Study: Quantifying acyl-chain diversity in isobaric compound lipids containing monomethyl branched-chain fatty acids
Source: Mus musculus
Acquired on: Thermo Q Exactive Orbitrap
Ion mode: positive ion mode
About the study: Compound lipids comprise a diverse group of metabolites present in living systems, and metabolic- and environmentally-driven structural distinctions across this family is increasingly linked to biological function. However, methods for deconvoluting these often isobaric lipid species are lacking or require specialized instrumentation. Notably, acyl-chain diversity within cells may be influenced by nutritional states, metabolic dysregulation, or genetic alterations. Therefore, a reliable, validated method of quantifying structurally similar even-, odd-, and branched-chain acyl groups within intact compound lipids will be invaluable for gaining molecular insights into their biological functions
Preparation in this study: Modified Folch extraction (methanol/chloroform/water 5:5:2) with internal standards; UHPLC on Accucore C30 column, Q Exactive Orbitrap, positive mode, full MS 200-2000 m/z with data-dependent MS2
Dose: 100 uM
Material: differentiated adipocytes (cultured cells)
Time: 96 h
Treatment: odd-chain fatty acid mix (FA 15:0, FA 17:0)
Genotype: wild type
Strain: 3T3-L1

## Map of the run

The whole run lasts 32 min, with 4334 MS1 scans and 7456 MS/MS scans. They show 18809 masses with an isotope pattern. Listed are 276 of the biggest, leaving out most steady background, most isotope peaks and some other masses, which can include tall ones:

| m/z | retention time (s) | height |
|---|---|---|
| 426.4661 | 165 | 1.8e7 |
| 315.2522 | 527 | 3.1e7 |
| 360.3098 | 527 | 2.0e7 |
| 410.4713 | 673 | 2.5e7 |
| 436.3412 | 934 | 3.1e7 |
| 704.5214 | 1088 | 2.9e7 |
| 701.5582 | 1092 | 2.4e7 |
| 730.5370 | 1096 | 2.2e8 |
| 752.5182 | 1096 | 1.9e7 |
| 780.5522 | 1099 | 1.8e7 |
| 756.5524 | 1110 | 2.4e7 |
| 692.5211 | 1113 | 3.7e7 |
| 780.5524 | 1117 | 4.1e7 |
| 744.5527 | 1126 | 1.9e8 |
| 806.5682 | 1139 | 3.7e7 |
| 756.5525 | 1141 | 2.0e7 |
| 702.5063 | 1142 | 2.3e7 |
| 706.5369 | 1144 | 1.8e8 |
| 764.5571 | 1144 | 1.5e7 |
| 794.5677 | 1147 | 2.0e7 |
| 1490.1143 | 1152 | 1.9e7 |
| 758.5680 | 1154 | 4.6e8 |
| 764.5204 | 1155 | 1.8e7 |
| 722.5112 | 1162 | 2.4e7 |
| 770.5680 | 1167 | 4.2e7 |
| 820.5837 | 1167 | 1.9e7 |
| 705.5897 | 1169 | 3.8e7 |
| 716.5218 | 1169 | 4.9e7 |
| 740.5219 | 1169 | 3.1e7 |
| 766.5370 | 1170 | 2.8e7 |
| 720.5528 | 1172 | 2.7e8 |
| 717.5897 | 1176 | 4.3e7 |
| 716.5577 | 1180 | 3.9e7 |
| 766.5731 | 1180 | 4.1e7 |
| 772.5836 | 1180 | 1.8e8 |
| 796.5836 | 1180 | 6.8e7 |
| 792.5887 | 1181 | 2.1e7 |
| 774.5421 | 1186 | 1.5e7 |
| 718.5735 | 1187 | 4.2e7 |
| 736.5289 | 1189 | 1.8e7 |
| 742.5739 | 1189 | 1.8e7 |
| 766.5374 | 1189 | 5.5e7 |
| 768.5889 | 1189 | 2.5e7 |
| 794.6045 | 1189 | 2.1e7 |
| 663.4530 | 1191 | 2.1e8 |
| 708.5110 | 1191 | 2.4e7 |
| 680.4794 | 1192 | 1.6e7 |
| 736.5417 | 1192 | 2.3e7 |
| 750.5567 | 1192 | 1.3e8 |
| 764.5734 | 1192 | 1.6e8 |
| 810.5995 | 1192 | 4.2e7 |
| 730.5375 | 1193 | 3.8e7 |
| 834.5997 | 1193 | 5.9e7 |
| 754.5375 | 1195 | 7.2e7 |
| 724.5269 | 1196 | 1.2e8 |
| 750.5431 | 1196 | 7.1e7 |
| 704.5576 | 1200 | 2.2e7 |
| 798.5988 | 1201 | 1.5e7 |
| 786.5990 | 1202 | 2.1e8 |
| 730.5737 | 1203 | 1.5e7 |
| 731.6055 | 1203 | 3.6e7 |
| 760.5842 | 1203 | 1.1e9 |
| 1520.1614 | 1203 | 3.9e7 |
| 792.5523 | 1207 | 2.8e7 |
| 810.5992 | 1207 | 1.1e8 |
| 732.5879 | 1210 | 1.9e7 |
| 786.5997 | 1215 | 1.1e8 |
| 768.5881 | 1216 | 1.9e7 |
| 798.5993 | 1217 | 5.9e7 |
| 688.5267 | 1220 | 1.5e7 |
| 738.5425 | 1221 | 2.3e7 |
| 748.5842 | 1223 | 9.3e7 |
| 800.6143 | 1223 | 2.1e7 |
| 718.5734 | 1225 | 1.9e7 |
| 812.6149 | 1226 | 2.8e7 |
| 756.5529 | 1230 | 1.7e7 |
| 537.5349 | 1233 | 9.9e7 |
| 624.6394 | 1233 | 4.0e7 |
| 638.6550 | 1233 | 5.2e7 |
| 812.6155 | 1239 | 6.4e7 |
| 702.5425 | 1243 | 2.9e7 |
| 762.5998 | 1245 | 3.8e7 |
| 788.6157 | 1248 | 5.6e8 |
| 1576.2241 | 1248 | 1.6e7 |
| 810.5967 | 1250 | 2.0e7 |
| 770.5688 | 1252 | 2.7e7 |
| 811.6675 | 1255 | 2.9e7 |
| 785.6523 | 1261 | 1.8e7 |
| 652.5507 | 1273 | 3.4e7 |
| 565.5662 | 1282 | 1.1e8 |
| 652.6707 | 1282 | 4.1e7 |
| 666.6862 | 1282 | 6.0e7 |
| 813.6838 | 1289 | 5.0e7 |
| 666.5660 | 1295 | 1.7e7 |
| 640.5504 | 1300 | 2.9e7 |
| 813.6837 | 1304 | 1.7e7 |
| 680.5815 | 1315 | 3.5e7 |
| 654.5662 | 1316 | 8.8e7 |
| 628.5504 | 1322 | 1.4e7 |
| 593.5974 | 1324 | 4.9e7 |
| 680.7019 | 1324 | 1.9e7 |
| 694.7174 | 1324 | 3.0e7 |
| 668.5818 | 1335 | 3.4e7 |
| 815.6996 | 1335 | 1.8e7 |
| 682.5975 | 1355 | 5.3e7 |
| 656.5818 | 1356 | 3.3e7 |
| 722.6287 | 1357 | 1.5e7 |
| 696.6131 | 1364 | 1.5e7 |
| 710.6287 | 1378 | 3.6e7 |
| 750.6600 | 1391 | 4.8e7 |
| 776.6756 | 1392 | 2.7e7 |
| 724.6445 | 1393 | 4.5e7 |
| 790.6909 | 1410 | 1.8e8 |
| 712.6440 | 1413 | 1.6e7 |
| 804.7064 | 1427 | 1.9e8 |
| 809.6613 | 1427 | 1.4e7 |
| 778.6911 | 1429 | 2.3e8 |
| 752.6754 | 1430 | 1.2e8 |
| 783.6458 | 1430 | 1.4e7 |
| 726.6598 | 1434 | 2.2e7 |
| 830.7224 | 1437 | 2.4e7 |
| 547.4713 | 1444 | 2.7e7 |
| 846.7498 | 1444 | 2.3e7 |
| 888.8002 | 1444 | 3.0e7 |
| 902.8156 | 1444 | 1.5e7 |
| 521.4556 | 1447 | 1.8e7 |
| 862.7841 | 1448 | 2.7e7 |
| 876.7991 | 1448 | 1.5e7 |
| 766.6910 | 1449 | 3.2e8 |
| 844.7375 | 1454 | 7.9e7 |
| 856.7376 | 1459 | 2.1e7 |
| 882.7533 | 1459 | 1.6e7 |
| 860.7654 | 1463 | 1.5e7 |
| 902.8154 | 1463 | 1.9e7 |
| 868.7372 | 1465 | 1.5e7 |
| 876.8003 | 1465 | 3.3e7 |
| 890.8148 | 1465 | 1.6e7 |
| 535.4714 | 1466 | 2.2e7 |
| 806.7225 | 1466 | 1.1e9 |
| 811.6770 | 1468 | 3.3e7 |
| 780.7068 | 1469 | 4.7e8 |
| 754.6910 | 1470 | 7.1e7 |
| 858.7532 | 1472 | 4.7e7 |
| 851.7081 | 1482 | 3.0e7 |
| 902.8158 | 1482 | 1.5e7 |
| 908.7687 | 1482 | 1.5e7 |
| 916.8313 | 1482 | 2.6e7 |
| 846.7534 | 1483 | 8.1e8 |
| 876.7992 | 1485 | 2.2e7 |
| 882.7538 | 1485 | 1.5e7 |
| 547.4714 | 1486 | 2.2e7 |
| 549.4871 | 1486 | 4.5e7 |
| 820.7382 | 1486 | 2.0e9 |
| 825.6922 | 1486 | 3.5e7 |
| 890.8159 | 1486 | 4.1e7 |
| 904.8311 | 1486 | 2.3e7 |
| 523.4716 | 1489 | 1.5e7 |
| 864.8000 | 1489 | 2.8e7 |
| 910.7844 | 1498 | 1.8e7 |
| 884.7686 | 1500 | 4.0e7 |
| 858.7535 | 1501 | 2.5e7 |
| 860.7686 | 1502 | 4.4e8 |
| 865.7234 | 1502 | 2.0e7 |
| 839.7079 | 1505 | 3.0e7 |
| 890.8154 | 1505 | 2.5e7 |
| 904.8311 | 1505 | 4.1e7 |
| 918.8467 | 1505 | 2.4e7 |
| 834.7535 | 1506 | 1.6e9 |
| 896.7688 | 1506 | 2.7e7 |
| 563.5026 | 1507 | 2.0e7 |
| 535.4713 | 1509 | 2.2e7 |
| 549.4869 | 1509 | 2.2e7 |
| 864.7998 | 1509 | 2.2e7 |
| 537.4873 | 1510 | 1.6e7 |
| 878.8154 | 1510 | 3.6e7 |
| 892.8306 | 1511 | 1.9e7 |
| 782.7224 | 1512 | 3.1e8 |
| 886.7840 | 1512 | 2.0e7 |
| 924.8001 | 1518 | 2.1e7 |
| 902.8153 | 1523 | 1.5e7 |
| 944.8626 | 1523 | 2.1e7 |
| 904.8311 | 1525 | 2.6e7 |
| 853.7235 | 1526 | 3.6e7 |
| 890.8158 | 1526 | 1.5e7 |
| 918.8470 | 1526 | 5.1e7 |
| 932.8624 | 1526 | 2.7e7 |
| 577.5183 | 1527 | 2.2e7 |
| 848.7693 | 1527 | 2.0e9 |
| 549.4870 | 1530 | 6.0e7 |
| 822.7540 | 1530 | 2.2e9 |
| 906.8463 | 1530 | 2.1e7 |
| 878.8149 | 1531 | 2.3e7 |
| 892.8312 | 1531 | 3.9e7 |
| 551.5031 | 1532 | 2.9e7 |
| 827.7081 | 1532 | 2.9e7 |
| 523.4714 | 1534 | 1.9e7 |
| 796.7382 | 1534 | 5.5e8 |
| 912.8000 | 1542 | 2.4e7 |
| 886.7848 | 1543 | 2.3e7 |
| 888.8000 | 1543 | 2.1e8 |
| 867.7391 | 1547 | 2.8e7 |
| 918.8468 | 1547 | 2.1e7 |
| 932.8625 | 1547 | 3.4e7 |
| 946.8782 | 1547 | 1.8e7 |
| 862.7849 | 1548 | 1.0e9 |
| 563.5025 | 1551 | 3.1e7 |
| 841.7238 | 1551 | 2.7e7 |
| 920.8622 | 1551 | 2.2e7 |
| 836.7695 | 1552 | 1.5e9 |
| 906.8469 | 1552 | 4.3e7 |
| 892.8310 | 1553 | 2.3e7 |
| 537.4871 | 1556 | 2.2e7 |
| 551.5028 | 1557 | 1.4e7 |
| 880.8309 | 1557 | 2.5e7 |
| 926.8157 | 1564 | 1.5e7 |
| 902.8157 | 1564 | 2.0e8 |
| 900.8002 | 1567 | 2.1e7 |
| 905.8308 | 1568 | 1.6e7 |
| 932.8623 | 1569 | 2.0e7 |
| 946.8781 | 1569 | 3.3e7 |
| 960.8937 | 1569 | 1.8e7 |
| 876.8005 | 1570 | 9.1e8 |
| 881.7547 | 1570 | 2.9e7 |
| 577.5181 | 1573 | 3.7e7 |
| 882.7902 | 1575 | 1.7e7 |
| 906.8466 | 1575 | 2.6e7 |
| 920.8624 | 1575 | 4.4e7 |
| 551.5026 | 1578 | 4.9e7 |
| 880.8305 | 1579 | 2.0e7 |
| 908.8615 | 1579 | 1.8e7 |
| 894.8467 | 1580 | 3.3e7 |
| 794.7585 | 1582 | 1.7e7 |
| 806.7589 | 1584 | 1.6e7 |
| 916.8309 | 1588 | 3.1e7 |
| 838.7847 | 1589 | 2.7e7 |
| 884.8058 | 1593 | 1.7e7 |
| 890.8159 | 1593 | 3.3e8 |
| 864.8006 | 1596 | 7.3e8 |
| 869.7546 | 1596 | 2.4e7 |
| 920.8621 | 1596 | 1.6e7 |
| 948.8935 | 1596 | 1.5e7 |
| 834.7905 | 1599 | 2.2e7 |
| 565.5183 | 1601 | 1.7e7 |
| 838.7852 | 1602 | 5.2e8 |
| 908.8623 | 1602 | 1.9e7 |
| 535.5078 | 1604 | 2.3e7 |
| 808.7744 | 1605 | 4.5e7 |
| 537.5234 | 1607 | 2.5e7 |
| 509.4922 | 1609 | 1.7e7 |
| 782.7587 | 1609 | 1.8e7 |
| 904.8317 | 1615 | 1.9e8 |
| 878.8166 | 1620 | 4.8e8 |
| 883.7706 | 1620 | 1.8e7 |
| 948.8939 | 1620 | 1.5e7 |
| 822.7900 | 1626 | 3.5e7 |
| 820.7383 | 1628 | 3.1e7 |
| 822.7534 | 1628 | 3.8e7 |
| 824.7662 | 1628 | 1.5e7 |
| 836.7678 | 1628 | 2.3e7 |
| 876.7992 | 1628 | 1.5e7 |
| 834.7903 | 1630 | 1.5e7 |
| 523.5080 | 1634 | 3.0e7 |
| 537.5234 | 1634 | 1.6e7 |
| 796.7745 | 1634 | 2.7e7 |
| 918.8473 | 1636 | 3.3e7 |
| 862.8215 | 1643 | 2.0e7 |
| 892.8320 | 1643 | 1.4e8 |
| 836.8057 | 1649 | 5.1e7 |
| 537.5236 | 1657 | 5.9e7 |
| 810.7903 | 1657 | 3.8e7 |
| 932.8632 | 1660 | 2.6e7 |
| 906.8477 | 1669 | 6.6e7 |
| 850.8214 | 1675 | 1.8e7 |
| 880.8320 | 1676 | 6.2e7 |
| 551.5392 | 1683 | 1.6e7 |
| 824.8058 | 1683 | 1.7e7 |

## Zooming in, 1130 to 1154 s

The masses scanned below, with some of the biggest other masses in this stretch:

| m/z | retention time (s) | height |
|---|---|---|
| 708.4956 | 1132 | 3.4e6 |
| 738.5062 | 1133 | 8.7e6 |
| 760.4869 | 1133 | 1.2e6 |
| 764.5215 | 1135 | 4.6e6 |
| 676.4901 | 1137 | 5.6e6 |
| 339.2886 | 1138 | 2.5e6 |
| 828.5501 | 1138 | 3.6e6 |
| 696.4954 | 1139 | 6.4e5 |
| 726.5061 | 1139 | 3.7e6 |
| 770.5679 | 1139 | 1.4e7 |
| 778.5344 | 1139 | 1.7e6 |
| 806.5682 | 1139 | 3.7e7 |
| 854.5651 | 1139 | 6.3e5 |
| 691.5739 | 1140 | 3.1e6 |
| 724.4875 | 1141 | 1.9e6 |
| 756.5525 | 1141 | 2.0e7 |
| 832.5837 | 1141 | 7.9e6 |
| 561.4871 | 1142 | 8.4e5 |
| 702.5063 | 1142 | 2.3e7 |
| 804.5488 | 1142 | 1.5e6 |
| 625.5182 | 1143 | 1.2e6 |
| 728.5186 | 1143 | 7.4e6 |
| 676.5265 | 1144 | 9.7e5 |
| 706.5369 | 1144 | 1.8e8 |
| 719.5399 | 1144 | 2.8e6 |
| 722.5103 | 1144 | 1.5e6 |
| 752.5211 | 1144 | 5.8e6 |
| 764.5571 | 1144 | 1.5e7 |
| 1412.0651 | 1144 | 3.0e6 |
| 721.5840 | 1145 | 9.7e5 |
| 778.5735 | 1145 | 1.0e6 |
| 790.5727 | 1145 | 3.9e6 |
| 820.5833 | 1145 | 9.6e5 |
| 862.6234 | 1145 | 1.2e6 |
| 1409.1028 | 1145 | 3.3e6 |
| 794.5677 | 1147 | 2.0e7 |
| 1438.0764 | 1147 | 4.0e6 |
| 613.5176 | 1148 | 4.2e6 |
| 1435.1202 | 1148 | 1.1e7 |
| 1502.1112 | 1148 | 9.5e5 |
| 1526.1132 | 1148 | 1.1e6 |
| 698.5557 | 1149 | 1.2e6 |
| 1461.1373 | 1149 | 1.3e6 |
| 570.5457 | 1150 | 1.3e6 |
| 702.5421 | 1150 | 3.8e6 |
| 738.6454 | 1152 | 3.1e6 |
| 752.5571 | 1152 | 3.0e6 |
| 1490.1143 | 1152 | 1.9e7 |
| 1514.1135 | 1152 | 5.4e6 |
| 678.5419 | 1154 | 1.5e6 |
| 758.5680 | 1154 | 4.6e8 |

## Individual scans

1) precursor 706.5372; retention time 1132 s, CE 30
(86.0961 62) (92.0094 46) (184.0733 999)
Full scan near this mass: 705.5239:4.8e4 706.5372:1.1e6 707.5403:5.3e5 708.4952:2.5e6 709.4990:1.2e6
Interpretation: Level 3: PC 30:0 | C38H76NO8P | [M+H]+. Only the total of carbons and double bonds is known.
Peak formulas, by exact mass: m/z 184.0733 C5H15NO4P+; m/z 86.0961 C5H12N+

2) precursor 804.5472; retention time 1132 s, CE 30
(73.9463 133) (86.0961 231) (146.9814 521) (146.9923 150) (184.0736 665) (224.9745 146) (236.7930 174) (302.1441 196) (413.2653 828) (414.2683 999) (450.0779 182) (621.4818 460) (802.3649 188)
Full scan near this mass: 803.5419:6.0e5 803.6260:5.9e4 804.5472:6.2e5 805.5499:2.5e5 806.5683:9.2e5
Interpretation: Tentative composition C44H80NNaO8P+. Estimated probability 0.79. Class: Glycerophospholipids. This scan alone may not settle the call.
Peak formulas, by exact mass: m/z 146.9814 C2H5NaO4P+; m/z 86.0961 C5H12N+

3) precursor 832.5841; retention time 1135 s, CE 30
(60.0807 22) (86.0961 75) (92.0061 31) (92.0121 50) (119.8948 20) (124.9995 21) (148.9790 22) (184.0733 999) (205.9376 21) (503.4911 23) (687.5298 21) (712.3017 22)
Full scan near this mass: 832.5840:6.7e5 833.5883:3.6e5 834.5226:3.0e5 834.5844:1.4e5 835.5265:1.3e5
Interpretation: PC 40:7, C48H82NO8P, [M+H]+; phosphatidylcholine by its class-specific fragments.
Peak formulas, by exact mass: m/z 184.0733 C5H15NO4P+; m/z 86.0961 C5H12N+

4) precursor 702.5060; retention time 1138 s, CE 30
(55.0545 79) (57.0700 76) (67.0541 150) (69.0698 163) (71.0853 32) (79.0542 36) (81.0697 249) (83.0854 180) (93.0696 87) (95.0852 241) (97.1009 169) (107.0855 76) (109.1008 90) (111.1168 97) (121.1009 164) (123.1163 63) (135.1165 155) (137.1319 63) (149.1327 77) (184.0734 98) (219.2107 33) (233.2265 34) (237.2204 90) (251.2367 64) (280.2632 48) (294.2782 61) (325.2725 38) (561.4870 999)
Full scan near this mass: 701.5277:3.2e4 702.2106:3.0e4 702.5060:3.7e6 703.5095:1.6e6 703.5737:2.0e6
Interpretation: Composition C38H73NO8P+; not identified further. Estimated probability 1.00.
Peak formulas, by exact mass: m/z 561.4870 C36H65O4+; m/z 294.2782 C19H36NO+; m/z 280.2632 C18H34NO+; m/z 251.2367 C17H31O+; m/z 237.2204 C16H29O+; m/z 184.0734 C5H15NO4P+; m/z 149.1327 C11H17+; m/z 137.1319 C10H17+; m/z 135.1165 C10H15+; m/z 123.1163 C9H15+; m/z 121.1009 C9H13+; m/z 111.1168 C8H15+; m/z 109.1008 C8H13+; m/z 107.0855 C8H11+; m/z 97.1009 C7H13+; m/z 95.0852 C7H11+; m/z 93.0696 C7H9+; m/z 83.0854 C6H11+; m/z 81.0697 C6H9+; m/z 69.0698 C5H9+; m/z 67.0541 C5H7+; m/z 57.0700 C4H9+; m/z 55.0545 C4H7+

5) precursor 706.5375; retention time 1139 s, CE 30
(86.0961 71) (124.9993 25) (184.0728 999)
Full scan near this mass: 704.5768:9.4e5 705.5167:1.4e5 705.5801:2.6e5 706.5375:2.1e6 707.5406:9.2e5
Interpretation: Level 3: PC 30:0 | C38H76NO8P | [M+H]+.
Peak formulas, by exact mass: m/z 184.0728 C5H15NO4P+; m/z 86.0961 C5H12N+

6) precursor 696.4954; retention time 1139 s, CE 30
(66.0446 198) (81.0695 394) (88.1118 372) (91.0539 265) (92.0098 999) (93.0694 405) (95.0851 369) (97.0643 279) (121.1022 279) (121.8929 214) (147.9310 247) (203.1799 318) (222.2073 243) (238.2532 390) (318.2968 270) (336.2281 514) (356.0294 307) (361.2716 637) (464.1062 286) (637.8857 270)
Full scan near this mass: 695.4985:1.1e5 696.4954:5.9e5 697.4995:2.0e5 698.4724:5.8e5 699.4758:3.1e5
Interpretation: Composition C39H71NO7P+; not identified further. Estimated probability 0.97. Class: Glycerophospholipids.
Peak formulas, by exact mass: m/z 361.2716 C23H37O3+; m/z 336.2281 C16H35NO4P+; m/z 238.2532 C16H32N+; m/z 203.1799 C15H23+; m/z 97.0643 C6H9O+; m/z 95.0851 C7H11+; m/z 93.0694 C7H9+; m/z 91.0539 C7H7+; m/z 81.0695 C6H9+

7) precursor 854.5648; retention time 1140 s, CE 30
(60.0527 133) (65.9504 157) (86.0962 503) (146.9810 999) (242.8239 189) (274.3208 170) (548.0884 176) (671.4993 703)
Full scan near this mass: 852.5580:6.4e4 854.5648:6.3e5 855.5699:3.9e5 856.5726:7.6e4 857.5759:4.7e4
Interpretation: Comes out with scan 3, and the two masses fit one molecule, C48H82NO8P, as [M+H]+ there and [M+Na]+ here. [M+Na]+ of PC 40:7, C48H82NO8P. Another ion of the same compound would help confirm this. Estimated probability 0.91.
Peak formulas, by exact mass: m/z 146.9810 C2H5NaO4P+; m/z 86.0962 C5H12N+

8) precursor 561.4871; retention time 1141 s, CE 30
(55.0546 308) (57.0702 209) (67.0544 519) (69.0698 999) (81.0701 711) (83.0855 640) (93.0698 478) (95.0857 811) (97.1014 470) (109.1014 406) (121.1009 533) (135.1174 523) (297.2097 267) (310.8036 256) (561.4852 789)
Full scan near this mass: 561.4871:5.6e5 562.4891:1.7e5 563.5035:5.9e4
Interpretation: Composition C36H65O4+; not identified further. Estimated probability 0.99.
Peak formulas, by exact mass: m/z 561.4852 C36H65O4+ precursor; m/z 135.1174 C10H15+; m/z 121.1009 C9H13+; m/z 109.1014 C8H13+; m/z 97.1014 C7H13+; m/z 95.0857 C7H11+; m/z 93.0698 C7H9+; m/z 83.0855 C6H11+; m/z 81.0701 C6H9+; m/z 69.0698 C5H9+; m/z 67.0544 C5H7+; m/z 57.0702 C4H9+; m/z 55.0546 C4H7+

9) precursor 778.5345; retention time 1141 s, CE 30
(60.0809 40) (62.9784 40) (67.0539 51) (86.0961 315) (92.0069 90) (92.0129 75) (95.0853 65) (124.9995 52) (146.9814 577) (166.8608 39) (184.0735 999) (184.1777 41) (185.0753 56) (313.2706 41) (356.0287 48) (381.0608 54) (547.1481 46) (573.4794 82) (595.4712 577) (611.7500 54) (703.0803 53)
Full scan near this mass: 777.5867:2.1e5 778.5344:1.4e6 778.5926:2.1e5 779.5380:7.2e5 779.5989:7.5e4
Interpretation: Composition C42H78NNaO8P+; not identified further. Estimated probability 0.97. Class: Glycerophospholipids.
Peak formulas, by exact mass: m/z 595.4712 C39H63O4+; m/z 146.9814 C2H5NaO4P+; m/z 95.0853 C7H11+; m/z 86.0961 C5H12N+; m/z 67.0539 C5H7+

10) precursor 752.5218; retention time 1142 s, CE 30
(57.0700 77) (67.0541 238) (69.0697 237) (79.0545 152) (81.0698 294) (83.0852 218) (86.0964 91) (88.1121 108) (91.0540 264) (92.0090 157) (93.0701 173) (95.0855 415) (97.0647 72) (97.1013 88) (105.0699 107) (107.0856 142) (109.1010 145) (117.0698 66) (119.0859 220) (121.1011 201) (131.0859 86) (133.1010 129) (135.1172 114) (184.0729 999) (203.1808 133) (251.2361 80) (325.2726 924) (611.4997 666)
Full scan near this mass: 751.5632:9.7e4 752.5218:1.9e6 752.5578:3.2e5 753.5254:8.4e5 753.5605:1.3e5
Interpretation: Composition C42H75NO8P+; not identified further. Estimated probability 1.00. Class: Glycerophospholipids.
Peak formulas, by exact mass: m/z 325.2726 C20H37O3+; m/z 251.2361 C17H31O+; m/z 184.0729 C5H15NO4P+; m/z 135.1172 C10H15+; m/z 133.1010 C10H13+; m/z 131.0859 C10H11+; m/z 121.1011 C9H13+; m/z 119.0859 C9H11+; m/z 117.0698 C9H9+; m/z 109.1010 C8H13+; m/z 107.0856 C8H11+; m/z 105.0699 C8H9+; m/z 97.1013 C7H13+; m/z 97.0647 C6H9O+; m/z 95.0855 C7H11+; m/z 93.0701 C7H9+; m/z 91.0540 C7H7+; m/z 88.1121 C5H14N+; m/z 86.0964 C5H12N+; m/z 83.0852 C6H11+; m/z 81.0698 C6H9+; m/z 79.0545 C6H7+; m/z 69.0697 C5H9+; m/z 67.0541 C5H7+; m/z 57.0700 C4H9+

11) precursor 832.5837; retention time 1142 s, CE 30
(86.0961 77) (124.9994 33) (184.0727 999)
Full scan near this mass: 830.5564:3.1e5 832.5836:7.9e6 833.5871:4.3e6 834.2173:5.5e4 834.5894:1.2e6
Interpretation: Ion C48H83NO8P+, likely [M+H]+ of C48H82NO8P; structure open. Estimated probability 1.00. Class: Glycerophospholipids.
Peak formulas, by exact mass: m/z 184.0727 C5H15NO4P+; m/z 86.0961 C5H12N+

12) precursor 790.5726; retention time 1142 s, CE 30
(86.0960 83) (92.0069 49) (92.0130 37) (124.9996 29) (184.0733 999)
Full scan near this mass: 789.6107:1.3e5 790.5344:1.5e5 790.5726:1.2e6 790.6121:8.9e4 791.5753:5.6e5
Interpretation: [M+H]+ of PC O-38:7, C46H80NO7P (rule-based lipid annotation). Only the total of carbons and double bonds is known.
Peak formulas, by exact mass: m/z 184.0733 C5H15NO4P+; m/z 86.0960 C5H12N+

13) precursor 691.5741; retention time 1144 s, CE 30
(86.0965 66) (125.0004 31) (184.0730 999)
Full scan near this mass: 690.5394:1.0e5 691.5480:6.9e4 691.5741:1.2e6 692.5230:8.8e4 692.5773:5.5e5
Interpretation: [M+H]+ of SM 33:0;O2, C38H79N2O6P (rule-based lipid annotation).
Peak formulas, by exact mass: m/z 184.0730 C5H15NO4P+; m/z 86.0965 C5H12N+

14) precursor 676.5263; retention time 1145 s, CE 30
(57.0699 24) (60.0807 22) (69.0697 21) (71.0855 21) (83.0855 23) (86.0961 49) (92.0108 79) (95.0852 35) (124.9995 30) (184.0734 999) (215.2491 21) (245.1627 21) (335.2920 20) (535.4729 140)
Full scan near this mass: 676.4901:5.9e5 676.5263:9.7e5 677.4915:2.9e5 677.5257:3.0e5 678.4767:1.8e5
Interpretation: [M+H]+ of PC O-29:1, C37H74NO7P (rule-based lipid annotation).
Peak formulas, by exact mass: m/z 184.0734 C5H15NO4P+; m/z 86.0961 C5H12N+

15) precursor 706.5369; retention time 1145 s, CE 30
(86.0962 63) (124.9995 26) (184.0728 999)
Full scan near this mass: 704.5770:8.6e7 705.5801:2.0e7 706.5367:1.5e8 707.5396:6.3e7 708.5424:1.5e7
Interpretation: [M+H]+ of PC 30:0, C38H76NO8P. Estimated probability 0.93.
Peak formulas, by exact mass: m/z 184.0728 C5H15NO4P+; m/z 86.0962 C5H12N+

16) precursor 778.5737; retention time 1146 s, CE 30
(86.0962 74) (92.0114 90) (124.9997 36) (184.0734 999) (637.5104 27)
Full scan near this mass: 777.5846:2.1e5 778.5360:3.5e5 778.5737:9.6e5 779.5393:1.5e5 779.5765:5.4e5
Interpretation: Tentative composition C45H81NO7P+. Estimated probability 0.81.
Peak formulas, by exact mass: m/z 184.0734 C5H15NO4P+; m/z 86.0962 C5H12N+

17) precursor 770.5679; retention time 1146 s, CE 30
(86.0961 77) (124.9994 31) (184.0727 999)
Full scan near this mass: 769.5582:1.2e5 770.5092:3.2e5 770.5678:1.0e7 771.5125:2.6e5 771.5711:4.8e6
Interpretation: Ion C43H81NO8P+, likely [M+H]+ of C43H80NO8P; structure open. Estimated probability 0.98. Class: Glycerophospholipids.
Peak formulas, by exact mass: m/z 184.0727 C5H15NO4P+; m/z 86.0961 C5H12N+

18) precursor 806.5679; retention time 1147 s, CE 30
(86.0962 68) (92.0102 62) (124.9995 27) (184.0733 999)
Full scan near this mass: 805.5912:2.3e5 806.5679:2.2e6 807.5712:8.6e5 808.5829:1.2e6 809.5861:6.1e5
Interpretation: Fragments are those of a phosphatidylcholine. Mass fits PC 38:6, C46H80NO8P, as [M+H]+.
Peak formulas, by exact mass: m/z 184.0733 C5H15NO4P+; m/z 86.0962 C5H12N+

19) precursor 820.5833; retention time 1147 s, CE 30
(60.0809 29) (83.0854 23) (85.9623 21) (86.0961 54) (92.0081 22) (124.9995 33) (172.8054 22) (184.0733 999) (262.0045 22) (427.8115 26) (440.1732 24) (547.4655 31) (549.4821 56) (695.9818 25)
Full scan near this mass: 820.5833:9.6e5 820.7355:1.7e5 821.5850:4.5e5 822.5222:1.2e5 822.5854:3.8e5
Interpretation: Composition C47H83NO8P+; not identified further. Estimated probability 0.99.
Peak formulas, by exact mass: m/z 184.0733 C5H15NO4P+; m/z 86.0961 C5H12N+

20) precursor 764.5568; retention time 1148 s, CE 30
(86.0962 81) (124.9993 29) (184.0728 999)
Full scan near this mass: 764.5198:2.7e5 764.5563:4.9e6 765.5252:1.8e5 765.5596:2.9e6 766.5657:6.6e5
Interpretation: [M+H]+ of PC O-36:6, C44H78NO7P (rule-based lipid annotation).
Peak formulas, by exact mass: m/z 184.0728 C5H15NO4P+; m/z 86.0962 C5H12N+

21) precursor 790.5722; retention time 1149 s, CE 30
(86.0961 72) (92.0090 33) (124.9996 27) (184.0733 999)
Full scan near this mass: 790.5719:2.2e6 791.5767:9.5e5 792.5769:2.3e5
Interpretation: [M+H]+ of PC O-38:7, C46H80NO7P (rule-based lipid annotation).
Peak formulas, by exact mass: m/z 184.0733 C5H15NO4P+; m/z 86.0961 C5H12N+

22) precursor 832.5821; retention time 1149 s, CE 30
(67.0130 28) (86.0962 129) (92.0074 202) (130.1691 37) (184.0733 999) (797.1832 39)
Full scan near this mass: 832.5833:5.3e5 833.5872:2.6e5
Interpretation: [M+H]+ of PC 40:7, C48H82NO8P (rule-based lipid annotation).
Peak formulas, by exact mass: m/z 184.0733 C5H15NO4P+; m/z 86.0962 C5H12N+

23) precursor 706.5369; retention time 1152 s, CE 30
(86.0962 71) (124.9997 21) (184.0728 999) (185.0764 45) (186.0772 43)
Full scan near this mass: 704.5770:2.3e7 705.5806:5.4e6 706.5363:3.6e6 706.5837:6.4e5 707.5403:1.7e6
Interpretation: phosphatidylcholine; PC 30:0; C38H76NO8P; [M+H]+.
Peak formulas, by exact mass: m/z 184.0728 C5H15NO4P+; m/z 86.0962 C5H12N+

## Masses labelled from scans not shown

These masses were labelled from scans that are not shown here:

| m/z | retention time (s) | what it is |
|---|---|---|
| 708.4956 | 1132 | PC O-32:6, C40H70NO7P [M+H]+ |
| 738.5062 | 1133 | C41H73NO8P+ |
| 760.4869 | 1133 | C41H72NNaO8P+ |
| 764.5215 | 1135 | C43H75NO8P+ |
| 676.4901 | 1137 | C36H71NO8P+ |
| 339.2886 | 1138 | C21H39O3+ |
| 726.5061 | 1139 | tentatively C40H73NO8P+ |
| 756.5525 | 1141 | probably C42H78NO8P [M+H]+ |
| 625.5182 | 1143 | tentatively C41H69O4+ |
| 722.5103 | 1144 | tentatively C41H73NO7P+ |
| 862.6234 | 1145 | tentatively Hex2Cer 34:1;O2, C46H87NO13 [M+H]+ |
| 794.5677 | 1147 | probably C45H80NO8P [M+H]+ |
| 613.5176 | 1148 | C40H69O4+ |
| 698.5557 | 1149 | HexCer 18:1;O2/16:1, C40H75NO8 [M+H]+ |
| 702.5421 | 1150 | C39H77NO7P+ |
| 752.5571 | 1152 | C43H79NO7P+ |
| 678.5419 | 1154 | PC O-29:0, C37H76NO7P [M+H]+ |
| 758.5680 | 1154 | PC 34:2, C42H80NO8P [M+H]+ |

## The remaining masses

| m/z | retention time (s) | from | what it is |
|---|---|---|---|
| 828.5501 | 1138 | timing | probably [M+Na]+ of the molecule that gives 806.5682 (PC 38:6) |
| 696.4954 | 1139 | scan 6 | C39H71NO7P+ |
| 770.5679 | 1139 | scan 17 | probably C43H80NO8P [M+H]+ |
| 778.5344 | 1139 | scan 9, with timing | probably [M+Na]+ of the molecule that gives 756.5525 (C42H78NO8P) |
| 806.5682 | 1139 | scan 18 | PC 38:6, C46H80NO8P [M+H]+ |
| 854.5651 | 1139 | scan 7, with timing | probably [M+Na]+ of the molecule that gives 832.5837 (PC 40:7) |
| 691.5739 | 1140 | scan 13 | SM 33:0;O2, C38H79N2O6P [M+H]+ |
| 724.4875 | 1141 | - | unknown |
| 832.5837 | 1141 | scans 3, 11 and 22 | PC 40:7, C48H82NO8P [M+H]+ |
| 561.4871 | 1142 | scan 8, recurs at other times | C36H65O4+ (perhaps background, or a peak's tail) |
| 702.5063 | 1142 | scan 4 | C38H73NO8P+ |
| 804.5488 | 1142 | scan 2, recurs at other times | tentatively C44H80NNaO8P+ (perhaps background, or a peak's tail) |
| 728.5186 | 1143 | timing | probably [M+Na]+ of the molecule that gives 706.5369 (PC 30:0) |
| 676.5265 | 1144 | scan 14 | PC O-29:1, C37H74NO7P [M+H]+ |
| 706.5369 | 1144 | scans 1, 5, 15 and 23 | PC 30:0, C38H76NO8P [M+H]+ |
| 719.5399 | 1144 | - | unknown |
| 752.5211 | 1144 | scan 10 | C42H75NO8P+ |
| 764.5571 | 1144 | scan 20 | PC O-36:6, C44H78NO7P [M+H]+ |
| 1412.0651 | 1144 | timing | probably [2M+H]+ of the molecule that gives 706.5369 (PC 30:0) |
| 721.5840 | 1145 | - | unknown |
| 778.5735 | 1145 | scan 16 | tentatively C45H81NO7P+ |
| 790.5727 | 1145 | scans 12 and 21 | PC O-38:7, C46H80NO7P [M+H]+ |
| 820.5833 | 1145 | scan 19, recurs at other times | C47H83NO8P+ (perhaps background, or a peak's tail) |
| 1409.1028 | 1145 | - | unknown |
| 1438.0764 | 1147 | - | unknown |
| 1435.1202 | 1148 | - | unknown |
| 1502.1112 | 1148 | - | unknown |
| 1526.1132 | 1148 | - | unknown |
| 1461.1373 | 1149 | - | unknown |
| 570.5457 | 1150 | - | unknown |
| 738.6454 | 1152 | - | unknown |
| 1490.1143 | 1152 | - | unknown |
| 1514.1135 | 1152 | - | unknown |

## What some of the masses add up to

- At 1139 s, 2 masses probably come from one molecule, PC 38:6 (C46H80NO8P): 806.5682 [M+H]+ and 828.5501 [M+Na]+.
- At 1141 s, 2 masses probably come from one molecule, PC 40:7 (C48H82NO8P): 832.5837 [M+H]+ and 854.5651 [M+Na]+.
- At 1141 s, 2 masses probably come from one molecule, C42H78NO8P: 756.5525 [M+H]+ and 778.5344 [M+Na]+.
- At 1144 s, 3 masses probably come from one molecule, PC 30:0 (C38H76NO8P): 706.5369 [M+H]+, 728.5186 [M+Na]+ and 1412.0651 [2M+H]+.